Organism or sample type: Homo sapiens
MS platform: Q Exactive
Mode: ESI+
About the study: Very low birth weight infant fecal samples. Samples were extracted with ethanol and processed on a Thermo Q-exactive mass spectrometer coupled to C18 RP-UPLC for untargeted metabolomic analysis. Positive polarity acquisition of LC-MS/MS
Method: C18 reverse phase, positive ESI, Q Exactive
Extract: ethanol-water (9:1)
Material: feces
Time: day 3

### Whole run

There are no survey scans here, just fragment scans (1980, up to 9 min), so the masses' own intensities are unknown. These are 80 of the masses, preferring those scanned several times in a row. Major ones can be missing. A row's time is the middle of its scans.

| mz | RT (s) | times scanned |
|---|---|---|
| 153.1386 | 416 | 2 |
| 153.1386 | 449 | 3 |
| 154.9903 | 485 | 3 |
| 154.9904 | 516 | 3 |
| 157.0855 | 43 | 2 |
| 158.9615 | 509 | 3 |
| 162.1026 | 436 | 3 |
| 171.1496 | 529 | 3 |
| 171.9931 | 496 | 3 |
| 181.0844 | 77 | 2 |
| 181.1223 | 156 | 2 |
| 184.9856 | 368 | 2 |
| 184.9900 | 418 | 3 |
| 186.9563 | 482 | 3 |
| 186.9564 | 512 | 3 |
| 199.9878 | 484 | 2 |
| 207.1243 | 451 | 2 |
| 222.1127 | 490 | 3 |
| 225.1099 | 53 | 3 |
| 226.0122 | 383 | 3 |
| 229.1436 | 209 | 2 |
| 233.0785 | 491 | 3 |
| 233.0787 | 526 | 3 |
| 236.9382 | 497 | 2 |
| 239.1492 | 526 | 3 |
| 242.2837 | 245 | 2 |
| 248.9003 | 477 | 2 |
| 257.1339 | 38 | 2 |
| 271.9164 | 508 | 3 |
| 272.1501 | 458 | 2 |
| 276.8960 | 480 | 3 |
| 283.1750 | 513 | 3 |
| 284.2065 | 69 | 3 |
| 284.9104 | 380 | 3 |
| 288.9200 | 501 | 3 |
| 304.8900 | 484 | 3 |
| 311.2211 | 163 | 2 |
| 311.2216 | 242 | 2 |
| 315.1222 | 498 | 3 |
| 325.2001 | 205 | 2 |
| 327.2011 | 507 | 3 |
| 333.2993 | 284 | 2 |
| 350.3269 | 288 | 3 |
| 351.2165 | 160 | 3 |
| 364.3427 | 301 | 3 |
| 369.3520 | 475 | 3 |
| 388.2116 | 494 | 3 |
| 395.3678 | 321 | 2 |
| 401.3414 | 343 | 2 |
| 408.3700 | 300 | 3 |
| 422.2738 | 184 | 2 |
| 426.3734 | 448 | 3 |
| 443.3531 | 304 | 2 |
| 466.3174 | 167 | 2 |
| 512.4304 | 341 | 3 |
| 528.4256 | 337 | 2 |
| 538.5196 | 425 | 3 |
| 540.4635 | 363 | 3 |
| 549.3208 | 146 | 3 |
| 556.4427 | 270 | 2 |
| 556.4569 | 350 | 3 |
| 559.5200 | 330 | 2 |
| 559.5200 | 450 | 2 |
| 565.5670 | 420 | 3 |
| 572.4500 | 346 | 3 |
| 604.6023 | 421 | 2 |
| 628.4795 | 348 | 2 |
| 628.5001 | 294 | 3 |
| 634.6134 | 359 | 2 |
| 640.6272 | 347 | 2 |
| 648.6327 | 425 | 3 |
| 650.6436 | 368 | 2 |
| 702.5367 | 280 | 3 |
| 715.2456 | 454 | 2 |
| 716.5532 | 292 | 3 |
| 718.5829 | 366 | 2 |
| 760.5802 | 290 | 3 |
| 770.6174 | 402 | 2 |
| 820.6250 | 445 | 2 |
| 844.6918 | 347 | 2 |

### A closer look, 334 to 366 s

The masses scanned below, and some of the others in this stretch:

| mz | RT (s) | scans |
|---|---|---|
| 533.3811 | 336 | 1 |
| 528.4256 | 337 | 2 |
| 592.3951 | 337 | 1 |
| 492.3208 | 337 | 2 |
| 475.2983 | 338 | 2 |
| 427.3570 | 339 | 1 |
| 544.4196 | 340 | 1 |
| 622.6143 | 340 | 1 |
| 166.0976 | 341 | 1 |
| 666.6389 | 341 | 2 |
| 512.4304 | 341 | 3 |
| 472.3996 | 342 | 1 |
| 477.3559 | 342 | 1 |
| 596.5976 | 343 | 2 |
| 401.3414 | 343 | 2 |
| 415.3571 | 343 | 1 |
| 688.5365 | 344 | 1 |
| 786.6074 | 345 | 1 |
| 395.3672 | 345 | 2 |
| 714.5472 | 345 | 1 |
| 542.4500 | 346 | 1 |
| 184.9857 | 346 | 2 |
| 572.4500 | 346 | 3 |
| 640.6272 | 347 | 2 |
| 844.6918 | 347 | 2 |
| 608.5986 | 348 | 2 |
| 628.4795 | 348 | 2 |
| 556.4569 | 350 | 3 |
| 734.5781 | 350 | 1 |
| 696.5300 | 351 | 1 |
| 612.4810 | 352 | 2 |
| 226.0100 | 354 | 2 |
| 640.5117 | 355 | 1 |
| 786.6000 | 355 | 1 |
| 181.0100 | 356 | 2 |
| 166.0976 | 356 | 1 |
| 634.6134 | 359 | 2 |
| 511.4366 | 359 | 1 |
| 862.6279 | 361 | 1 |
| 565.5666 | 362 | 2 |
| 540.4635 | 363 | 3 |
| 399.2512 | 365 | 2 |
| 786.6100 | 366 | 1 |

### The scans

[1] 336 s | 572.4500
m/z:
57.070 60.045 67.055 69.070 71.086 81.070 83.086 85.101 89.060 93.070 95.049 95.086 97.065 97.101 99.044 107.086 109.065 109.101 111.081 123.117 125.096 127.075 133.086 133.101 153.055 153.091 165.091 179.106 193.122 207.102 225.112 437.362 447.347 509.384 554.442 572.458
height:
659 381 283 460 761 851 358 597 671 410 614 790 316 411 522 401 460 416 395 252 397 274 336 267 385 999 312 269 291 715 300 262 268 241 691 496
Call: Ion formula probably C32H62NO7+.
Peak formulas, by exact mass: 57.070 C4H9+; 67.055 C5H7+; 69.070 C5H9+; 71.086 C5H11+; 81.070 C6H9+; 83.086 C6H11+; 85.101 C6H13+; 93.070 C7H9+; 95.049 C6H7O+; 95.086 C7H11+; 97.065 C6H9O+; 97.101 C7H13+; 99.044 C5H7O2+; 107.086 C8H11+; 109.065 C7H9O+; 109.101 C8H13+; 111.081 C7H11O+; 123.117 C9H15+; 125.096 C8H13O+; 127.075 C7H11O2+; 133.101 C10H13+; 153.055 C8H9O3+; 153.091 C9H13O2+; 165.091 C10H13O2+; 179.106 C11H15O2+; 193.122 C12H17O2+; 207.102 C12H15O3+; 225.112 C12H17O4+; 437.362 C27H49O4+; 509.384 C30H53O6+; 554.442 C32H60NO6+ (loss of H2O); 572.458 precursor

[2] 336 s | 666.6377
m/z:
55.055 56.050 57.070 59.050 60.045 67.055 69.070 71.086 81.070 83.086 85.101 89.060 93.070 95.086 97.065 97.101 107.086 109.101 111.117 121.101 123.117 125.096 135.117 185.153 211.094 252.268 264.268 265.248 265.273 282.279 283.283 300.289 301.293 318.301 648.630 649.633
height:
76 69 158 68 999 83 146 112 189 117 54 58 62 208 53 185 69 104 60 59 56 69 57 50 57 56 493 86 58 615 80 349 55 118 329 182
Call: Tentatively the lipid Cer 42:1;O3 (C42H83NO4, [M+H]+).
Peak formulas, by exact mass: 55.055 C4H7+; 56.050 C3H6N+; 57.070 C4H9+; 59.050 C3H7O+; 60.045 C2H6NO+; 67.055 C5H7+; 69.070 C5H9+; 71.086 C5H11+; 81.070 C6H9+; 83.086 C6H11+; 85.101 C6H13+; 93.070 C7H9+; 95.086 C7H11+; 97.065 C6H9O+; 97.101 C7H13+; 107.086 C8H11+; 109.101 C8H13+; 111.117 C8H15+; 121.101 C9H13+; 123.117 C9H15+; 125.096 C8H13O+; 135.117 C10H15+; 185.153 C11H21O2+; 252.268 C17H34N+; 264.268 C18H34N+; 282.279 C18H36NO+; 300.289 C18H38NO2+; 318.301 C18H40NO3+; 648.630 C42H82NO3+ (loss of H2O)

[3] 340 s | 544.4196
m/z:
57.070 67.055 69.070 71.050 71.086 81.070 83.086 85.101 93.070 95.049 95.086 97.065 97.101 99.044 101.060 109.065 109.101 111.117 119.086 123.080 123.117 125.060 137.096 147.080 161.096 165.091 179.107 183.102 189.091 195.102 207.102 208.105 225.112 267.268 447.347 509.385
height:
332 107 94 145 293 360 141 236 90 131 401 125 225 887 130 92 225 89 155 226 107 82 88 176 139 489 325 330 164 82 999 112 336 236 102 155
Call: Likely formula C30H54O7 ([M+NH4]+, ion C30H58NO7+).
Peak formulas, by exact mass: 57.070 C4H9+; 67.055 C5H7+; 69.070 C5H9+; 71.050 C4H7O+; 71.086 C5H11+; 81.070 C6H9+; 83.086 C6H11+; 85.101 C6H13+; 93.070 C7H9+; 95.049 C6H7O+; 95.086 C7H11+; 97.065 C6H9O+; 97.101 C7H13+; 99.044 C5H7O2+; 101.060 C5H9O2+; 109.065 C7H9O+; 109.101 C8H13+; 111.117 C8H15+; 119.086 C9H11+; 123.080 C8H11O+; 123.117 C9H15+; 125.060 C7H9O2+; 137.096 C9H13O+; 147.080 C10H11O+; 161.096 C11H13O+; 165.091 C10H13O2+; 179.107 C11H15O2+; 183.102 C10H15O3+; 189.091 C12H13O2+; 195.102 C11H15O3+; 207.102 C12H15O3+; 225.112 C12H17O4+; 267.268 C18H35O+; 447.347 C28H47O4+; 509.385 C30H53O6+ (loss of H2O + NH3)

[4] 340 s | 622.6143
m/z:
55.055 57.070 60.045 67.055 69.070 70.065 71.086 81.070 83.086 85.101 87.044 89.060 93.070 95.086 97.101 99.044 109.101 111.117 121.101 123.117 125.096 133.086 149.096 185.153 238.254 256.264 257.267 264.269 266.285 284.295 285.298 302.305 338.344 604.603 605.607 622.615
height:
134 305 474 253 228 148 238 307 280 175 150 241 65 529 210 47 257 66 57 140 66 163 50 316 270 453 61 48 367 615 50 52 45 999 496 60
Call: Lipid Cer 40:1;O2 (C40H79NO3, [M+H]+); chains and positions are not fixed.
Peak formulas, by exact mass: 55.055 C4H7+; 57.070 C4H9+; 60.045 C2H6NO+; 67.055 C5H7+; 69.070 C5H9+; 70.065 C4H8N+; 71.086 C5H11+; 81.070 C6H9+; 83.086 C6H11+; 85.101 C6H13+; 87.044 C4H7O2+; 93.070 C7H9+; 95.086 C7H11+; 97.101 C7H13+; 99.044 C5H7O2+; 109.101 C8H13+; 111.117 C8H15+; 121.101 C9H13+; 123.117 C9H15+; 125.096 C8H13O+; 149.096 C10H13O+; 185.153 C11H21O2+; 238.254 C16H32N+; 256.264 C16H34NO+; 264.269 C18H34N+; 266.285 C18H36N+; 284.295 C18H38NO+; 302.305 C18H40NO2+; 338.344 C22H44NO+; 604.603 C40H78NO2+ (loss of H2O); 622.615 precursor

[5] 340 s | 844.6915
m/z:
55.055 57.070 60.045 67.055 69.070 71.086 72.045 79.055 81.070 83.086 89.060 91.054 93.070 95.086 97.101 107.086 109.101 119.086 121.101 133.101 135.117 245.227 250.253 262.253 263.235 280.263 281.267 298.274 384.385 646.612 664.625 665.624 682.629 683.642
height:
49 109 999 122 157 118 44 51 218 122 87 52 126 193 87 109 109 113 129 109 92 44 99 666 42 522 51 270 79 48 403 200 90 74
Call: Tentatively the lipid HexCer 42:1;O4 (C48H93NO10, [M+H]+).
Peak formulas, by exact mass: 55.055 C4H7+; 57.070 C4H9+; 60.045 C2H6NO+; 67.055 C5H7+; 69.070 C5H9+; 71.086 C5H11+; 72.045 C3H6NO+; 79.055 C6H7+; 81.070 C6H9+; 83.086 C6H11+; 91.054 C7H7+; 93.070 C7H9+; 95.086 C7H11+; 97.101 C7H13+; 107.086 C8H11+; 109.101 C8H13+; 119.086 C9H11+; 121.101 C9H13+; 133.101 C10H13+; 135.117 C10H15+; 245.227 C18H29+; 250.253 C17H32N+; 262.253 C18H32N+; 280.263 C18H34NO+; 298.274 C18H36NO2+; 384.385 C24H50NO2+; 646.612 C42H80NO3+; 664.625 C42H82NO4+; 665.624 C46H81O2+

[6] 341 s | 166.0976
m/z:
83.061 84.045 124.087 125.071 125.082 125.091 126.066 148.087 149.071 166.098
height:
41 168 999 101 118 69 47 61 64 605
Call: Likely formula C8H11N3O ([M+H]+, ion C8H12N3O+).
Peak formulas, by exact mass: 83.061 C4H7N2+ (loss of C4H5NO); 84.045 C4H6NO+ (loss of C4H6N2); 124.087 C6H10N3+ (loss of C2H2O); 125.071 C6H9N2O+ (loss of C2H3N); 126.066 C5H8N3O+ (loss of C3H4); 148.087 C8H10N3+ (loss of H2O); 149.071 C8H9N2O+ (loss of NH3); 166.098 precursor
Chance of each structure for C8H11N3O [M+H]+: 9% N-(2,5-dimethylpyrimidin-4-yl)acetamide, CC(=O)Nc1nc(C)ncc1C (in silico); 4% CC(=O)Nc1cnc(C)nc1C (in silico); 4% CC(=O)Nc1nc(C)cnc1C (in silico); 83% not listed

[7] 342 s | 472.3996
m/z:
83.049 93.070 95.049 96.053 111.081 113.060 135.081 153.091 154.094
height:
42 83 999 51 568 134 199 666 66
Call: Likely formula C27H50O5 ([M+NH4]+, ion C27H54NO5+). This scan alone may not settle the call.
Peak formulas, by exact mass: 83.049 C5H7O+; 93.070 C7H9+; 95.049 C6H7O+; 111.081 C7H11O+; 113.060 C6H9O2+; 135.081 C9H11O+; 153.091 C9H13O2+

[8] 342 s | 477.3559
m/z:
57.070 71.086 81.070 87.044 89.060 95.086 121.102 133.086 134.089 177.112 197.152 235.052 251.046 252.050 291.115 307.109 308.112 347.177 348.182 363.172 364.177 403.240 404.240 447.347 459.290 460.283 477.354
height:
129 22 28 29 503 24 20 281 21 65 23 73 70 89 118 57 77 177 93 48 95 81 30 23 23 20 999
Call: Comes out with scan 7, and together they fit one molecule, C27H50O5, as [M+NH4]+ there and [M+Na]+ here. The ion is then C27H50NaO5+.
Peak formulas, by exact mass: 57.070 C4H9+; 71.086 C5H11+; 81.070 C6H9+; 87.044 C4H7O2+; 95.086 C7H11+; 121.102 C9H13+; 447.347 C26H48NaO4+ (loss of CH2O); 477.354 precursor

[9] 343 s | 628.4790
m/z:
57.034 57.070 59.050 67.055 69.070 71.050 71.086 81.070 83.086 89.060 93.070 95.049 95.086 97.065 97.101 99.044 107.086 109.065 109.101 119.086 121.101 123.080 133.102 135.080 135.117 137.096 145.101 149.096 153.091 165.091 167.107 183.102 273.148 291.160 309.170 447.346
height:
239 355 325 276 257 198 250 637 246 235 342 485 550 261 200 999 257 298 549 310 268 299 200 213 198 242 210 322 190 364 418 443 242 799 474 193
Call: Ion formula probably C35H66NO8+.
Peak formulas, by exact mass: 57.034 C3H5O+; 57.070 C4H9+; 59.050 C3H7O+; 67.055 C5H7+; 69.070 C5H9+; 71.050 C4H7O+; 71.086 C5H11+; 81.070 C6H9+; 83.086 C6H11+; 93.070 C7H9+; 95.049 C6H7O+; 95.086 C7H11+; 97.065 C6H9O+; 97.101 C7H13+; 99.044 C5H7O2+; 107.086 C8H11+; 109.065 C7H9O+; 109.101 C8H13+; 119.086 C9H11+; 121.101 C9H13+; 123.080 C8H11O+; 133.102 C10H13+; 135.080 C9H11O+; 135.117 C10H15+; 137.096 C9H13O+; 145.101 C11H13+; 149.096 C10H13O+; 153.091 C9H13O2+; 165.091 C10H13O2+; 167.107 C10H15O2+; 183.102 C10H15O3+; 273.148 C17H21O3+; 291.160 C17H23O4+; 309.170 C17H25O5+

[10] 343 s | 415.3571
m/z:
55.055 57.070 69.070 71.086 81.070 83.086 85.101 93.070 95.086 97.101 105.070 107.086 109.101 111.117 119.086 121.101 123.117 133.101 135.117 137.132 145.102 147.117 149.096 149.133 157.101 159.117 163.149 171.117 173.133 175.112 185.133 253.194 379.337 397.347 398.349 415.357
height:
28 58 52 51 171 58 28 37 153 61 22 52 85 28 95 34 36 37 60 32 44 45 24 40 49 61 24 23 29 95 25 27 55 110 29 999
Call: Likely formula C28H46O2 ([M+H]+, ion C28H47O2+). Class: Steroids and steroid derivatives. This scan alone may not settle the call.
Peak formulas, by exact mass: 55.055 C4H7+; 57.070 C4H9+; 69.070 C5H9+; 71.086 C5H11+; 81.070 C6H9+; 83.086 C6H11+; 85.101 C6H13+; 93.070 C7H9+; 95.086 C7H11+; 97.101 C7H13+; 105.070 C8H9+; 107.086 C8H11+; 109.101 C8H13+; 111.117 C8H15+; 119.086 C9H11+; 121.101 C9H13+; 123.117 C9H15+; 133.101 C10H13+; 135.117 C10H15+; 137.132 C10H17+; 145.102 C11H13+; 147.117 C11H15+; 149.096 C10H13O+; 149.133 C11H17+; 157.101 C12H13+; 159.117 C12H15+; 163.149 C12H19+; 171.117 C13H15+; 173.133 C13H17+; 175.112 C12H15O+; 185.133 C14H17+; 379.337 C28H43+ (loss of 2 H2O); 397.347 C28H45O+ (loss of H2O); 415.357 precursor
Chance of each structure for C28H46O2 [M+H]+: 11% 7-Ketocampesterol, CC(C)C(C)CCC(C)C1CCC2C3C(=O)C=C4CC(O)CCC4(C)C3CCC12C; 9% CC(C)C(C)CCC(C)C1CCC2C3C(C=O)=C4CC(O)CCC4(C)C3CCC12C; 4% 5a-Campestan-3,6-dion, CC(C)C(C)CCC(C)C1CCC2C3CC(=O)C4CC(=O)CCC4(C)C3CCC12C; 4% CCC(CCCC1CCC2C3C(=O)C=C4CC(O)CCC4(C)C3CCC12C)C(C)C; 3% CC(CCCC(C)(C)C)C1CCC2C3C(=O)C=C4CC(O)CCC4(C)C3CCC12C; 69% not listed

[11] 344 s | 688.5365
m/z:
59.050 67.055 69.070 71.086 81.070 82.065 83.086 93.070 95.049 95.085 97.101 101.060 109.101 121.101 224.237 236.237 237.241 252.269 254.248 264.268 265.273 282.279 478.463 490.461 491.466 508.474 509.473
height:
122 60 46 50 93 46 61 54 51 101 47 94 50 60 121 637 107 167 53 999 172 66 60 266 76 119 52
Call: Probably HexCer 32:1;O3, C38H73NO9, as [M+H]+.
Peak formulas, by exact mass: 59.050 C3H7O+; 67.055 C5H7+; 69.070 C5H9+; 71.086 C5H11+; 81.070 C6H9+; 82.065 C5H8N+; 83.086 C6H11+; 93.070 C7H9+; 95.049 C6H7O+; 95.085 C7H11+; 97.101 C7H13+; 101.060 C5H9O2+; 109.101 C8H13+; 121.101 C9H13+; 224.237 C15H30N+; 236.237 C16H30N+; 252.269 C17H34N+; 254.248 C16H32NO+; 264.268 C18H34N+; 282.279 C18H36NO+; 478.463 C31H60NO2+; 490.461 C32H60NO2+; 508.474 C32H62NO3+; 509.473 C36H61O+

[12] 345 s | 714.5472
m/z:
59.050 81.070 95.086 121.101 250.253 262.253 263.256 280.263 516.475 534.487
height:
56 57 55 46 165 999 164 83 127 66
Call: Tentatively the lipid HexCer 34:2;O3 (C40H75NO9, [M+H]+).
Peak formulas, by exact mass: 59.050 C3H7O+; 81.070 C6H9+; 95.086 C7H11+; 121.101 C9H13+; 250.253 C17H32N+; 262.253 C18H32N+; 280.263 C18H34NO+; 534.487 C34H64NO3+

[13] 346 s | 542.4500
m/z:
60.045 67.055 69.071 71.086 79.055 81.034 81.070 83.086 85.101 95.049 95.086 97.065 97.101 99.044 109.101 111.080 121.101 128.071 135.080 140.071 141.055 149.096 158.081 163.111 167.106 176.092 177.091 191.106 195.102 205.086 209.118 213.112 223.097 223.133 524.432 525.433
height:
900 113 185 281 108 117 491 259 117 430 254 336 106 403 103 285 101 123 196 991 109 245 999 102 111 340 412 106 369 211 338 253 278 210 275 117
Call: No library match. Formula: undetermined. Small ions: 121.101 C9H13+, 109.101 C8H13+, 97.101 C7H13+, 95.086 C7H11+, 85.101 C6H13+, 83.086 C6H11+, 81.070 C6H9+, 79.055 C6H7+, 71.086 C5H11+, 69.071 C5H9+, 67.055 C5H7+, 60.045 C2H6NO+.

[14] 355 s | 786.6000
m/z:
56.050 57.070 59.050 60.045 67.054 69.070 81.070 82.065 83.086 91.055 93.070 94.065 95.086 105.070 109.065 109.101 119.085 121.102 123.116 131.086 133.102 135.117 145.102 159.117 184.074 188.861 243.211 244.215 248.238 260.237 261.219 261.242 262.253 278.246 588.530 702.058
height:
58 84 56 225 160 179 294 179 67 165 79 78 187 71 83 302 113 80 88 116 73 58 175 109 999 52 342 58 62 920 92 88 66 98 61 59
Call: phosphatidylcholine; PC 36:2; C44H84NO8P; [M+H]+.
Peak formulas, by exact mass: 56.050 C3H6N+; 57.070 C4H9+; 59.050 C3H7O+; 60.045 C2H6NO+; 67.054 C5H7+; 69.070 C5H9+; 81.070 C6H9+; 82.065 C5H8N+; 83.086 C6H11+; 91.055 C7H7+; 93.070 C7H9+; 94.065 C6H8N+; 95.086 C7H11+; 105.070 C8H9+; 109.065 C7H9O+; 109.101 C8H13+; 119.085 C9H11+; 121.102 C9H13+; 123.116 C9H15+; 131.086 C10H11+; 133.102 C10H13+; 135.117 C10H15+; 145.102 C11H13+; 159.117 C12H15+; 184.074 C5H15NO4P+; 243.211 C18H27+; 248.238 C17H30N+; 260.237 C18H30N+; 262.253 C18H32N+; 278.246 C18H32NO+

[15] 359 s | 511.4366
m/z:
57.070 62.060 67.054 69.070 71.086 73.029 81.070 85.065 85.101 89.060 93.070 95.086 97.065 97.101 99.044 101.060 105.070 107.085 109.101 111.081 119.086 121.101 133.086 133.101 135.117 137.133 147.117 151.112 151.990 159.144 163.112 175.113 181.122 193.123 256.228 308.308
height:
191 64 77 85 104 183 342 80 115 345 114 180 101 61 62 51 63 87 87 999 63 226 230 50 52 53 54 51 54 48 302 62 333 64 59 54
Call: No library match. Formula: undetermined. Small ions: 147.117 C11H15+, 137.133 C10H17+, 135.117 C10H15+, 133.101 C10H13+, 121.101 C9H13+, 119.086 C9H11+, 109.101 C8H13+, 107.085 C8H11+, 105.070 C8H9+, 97.101 C7H13+, 95.086 C7H11+, 93.070 C7H9+, 89.060 C4H9O2+, 85.101 C6H13+, 81.070 C6H9+, 73.029 C3H5O2+, 71.086 C5H11+, 69.070 C5H9+, 67.054 C5H7+, 62.060 C2H8NO+, 57.070 C4H9+.

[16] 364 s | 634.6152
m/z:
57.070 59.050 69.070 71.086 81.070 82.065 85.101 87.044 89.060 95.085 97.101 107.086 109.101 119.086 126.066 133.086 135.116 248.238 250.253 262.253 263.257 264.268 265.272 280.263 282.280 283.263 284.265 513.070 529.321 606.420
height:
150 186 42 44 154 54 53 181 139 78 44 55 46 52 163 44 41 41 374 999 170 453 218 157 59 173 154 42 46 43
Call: [M+H]+ of Cer 41:2;O2, C41H79NO3 (rule-based lipid annotation).
Peak formulas, by exact mass: 57.070 C4H9+; 59.050 C3H7O+; 69.070 C5H9+; 71.086 C5H11+; 81.070 C6H9+; 82.065 C5H8N+; 85.101 C6H13+; 87.044 C4H7O2+; 95.085 C7H11+; 97.101 C7H13+; 107.086 C8H11+; 109.101 C8H13+; 119.086 C9H11+; 135.116 C10H15+; 248.238 C17H30N+; 250.253 C17H32N+; 262.253 C18H32N+; 264.268 C18H34N+; 280.263 C18H34NO+; 282.280 C18H36NO+; 283.263 C18H35O2+

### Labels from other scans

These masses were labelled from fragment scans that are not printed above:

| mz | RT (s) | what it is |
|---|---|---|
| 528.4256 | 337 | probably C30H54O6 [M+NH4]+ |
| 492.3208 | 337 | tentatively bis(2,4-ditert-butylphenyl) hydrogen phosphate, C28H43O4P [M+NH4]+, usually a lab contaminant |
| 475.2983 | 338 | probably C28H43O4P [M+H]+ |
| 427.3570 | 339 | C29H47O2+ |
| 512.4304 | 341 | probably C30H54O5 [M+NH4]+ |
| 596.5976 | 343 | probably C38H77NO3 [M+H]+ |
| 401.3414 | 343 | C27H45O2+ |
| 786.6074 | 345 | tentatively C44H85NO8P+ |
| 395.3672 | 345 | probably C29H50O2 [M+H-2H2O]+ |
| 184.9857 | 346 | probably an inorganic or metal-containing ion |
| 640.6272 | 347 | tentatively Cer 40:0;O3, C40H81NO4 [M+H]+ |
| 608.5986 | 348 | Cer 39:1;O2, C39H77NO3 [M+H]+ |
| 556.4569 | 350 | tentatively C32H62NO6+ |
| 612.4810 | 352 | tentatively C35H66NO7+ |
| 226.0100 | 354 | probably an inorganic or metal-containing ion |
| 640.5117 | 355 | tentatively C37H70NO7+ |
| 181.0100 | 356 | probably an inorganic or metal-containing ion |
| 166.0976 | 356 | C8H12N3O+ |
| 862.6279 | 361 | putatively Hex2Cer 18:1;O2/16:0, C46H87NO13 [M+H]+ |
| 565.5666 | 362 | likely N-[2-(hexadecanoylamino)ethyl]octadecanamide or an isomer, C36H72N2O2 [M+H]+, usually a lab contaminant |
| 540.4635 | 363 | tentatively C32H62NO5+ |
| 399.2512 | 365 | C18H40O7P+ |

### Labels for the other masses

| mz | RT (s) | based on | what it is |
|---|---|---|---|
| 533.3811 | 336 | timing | probably [M+Na]+ of the molecule that gives 528.4256 (C30H54O6) |
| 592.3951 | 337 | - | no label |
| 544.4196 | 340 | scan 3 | probably C30H54O7 [M+NH4]+ |
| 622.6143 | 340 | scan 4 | Cer 40:1;O2, C40H79NO3 [M+H]+ |
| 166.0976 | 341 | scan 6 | probably C8H11N3O [M+H]+ |
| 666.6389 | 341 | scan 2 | tentatively Cer 42:1;O3, C42H83NO4 [M+H]+ |
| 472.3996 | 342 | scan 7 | probably C27H50O5 [M+NH4]+ |
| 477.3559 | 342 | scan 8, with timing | probably [M+Na]+ of the molecule that gives 472.3996 (C27H50O5) |
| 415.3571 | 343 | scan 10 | probably C28H46O2 [M+H]+ |
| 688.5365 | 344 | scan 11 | likely HexCer 32:1;O3, C38H73NO9 [M+H]+ |
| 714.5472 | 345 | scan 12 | tentatively HexCer 34:2;O3, C40H75NO9 [M+H]+ |
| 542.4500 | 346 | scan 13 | no label |
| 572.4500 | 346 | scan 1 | tentatively C32H62NO7+ |
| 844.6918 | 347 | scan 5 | tentatively HexCer 42:1;O4, C48H93NO10 [M+H]+ |
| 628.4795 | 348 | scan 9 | tentatively C35H66NO8+ |
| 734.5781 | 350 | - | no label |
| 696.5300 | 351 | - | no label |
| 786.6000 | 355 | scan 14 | PC 36:2, C44H84NO8P [M+H]+ |
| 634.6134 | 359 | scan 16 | Cer 41:2;O2, C41H79NO3 [M+H]+ |
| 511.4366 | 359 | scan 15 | no label |
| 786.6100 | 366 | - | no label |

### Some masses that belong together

- At 337 s, 2 masses probably come from one molecule, C30H54O6: 528.4256 [M+NH4]+ and 533.3811 [M+Na]+.
- At 342 s, 2 masses probably come from one molecule, C27H50O5: 472.3996 [M+NH4]+ and 477.3559 [M+Na]+.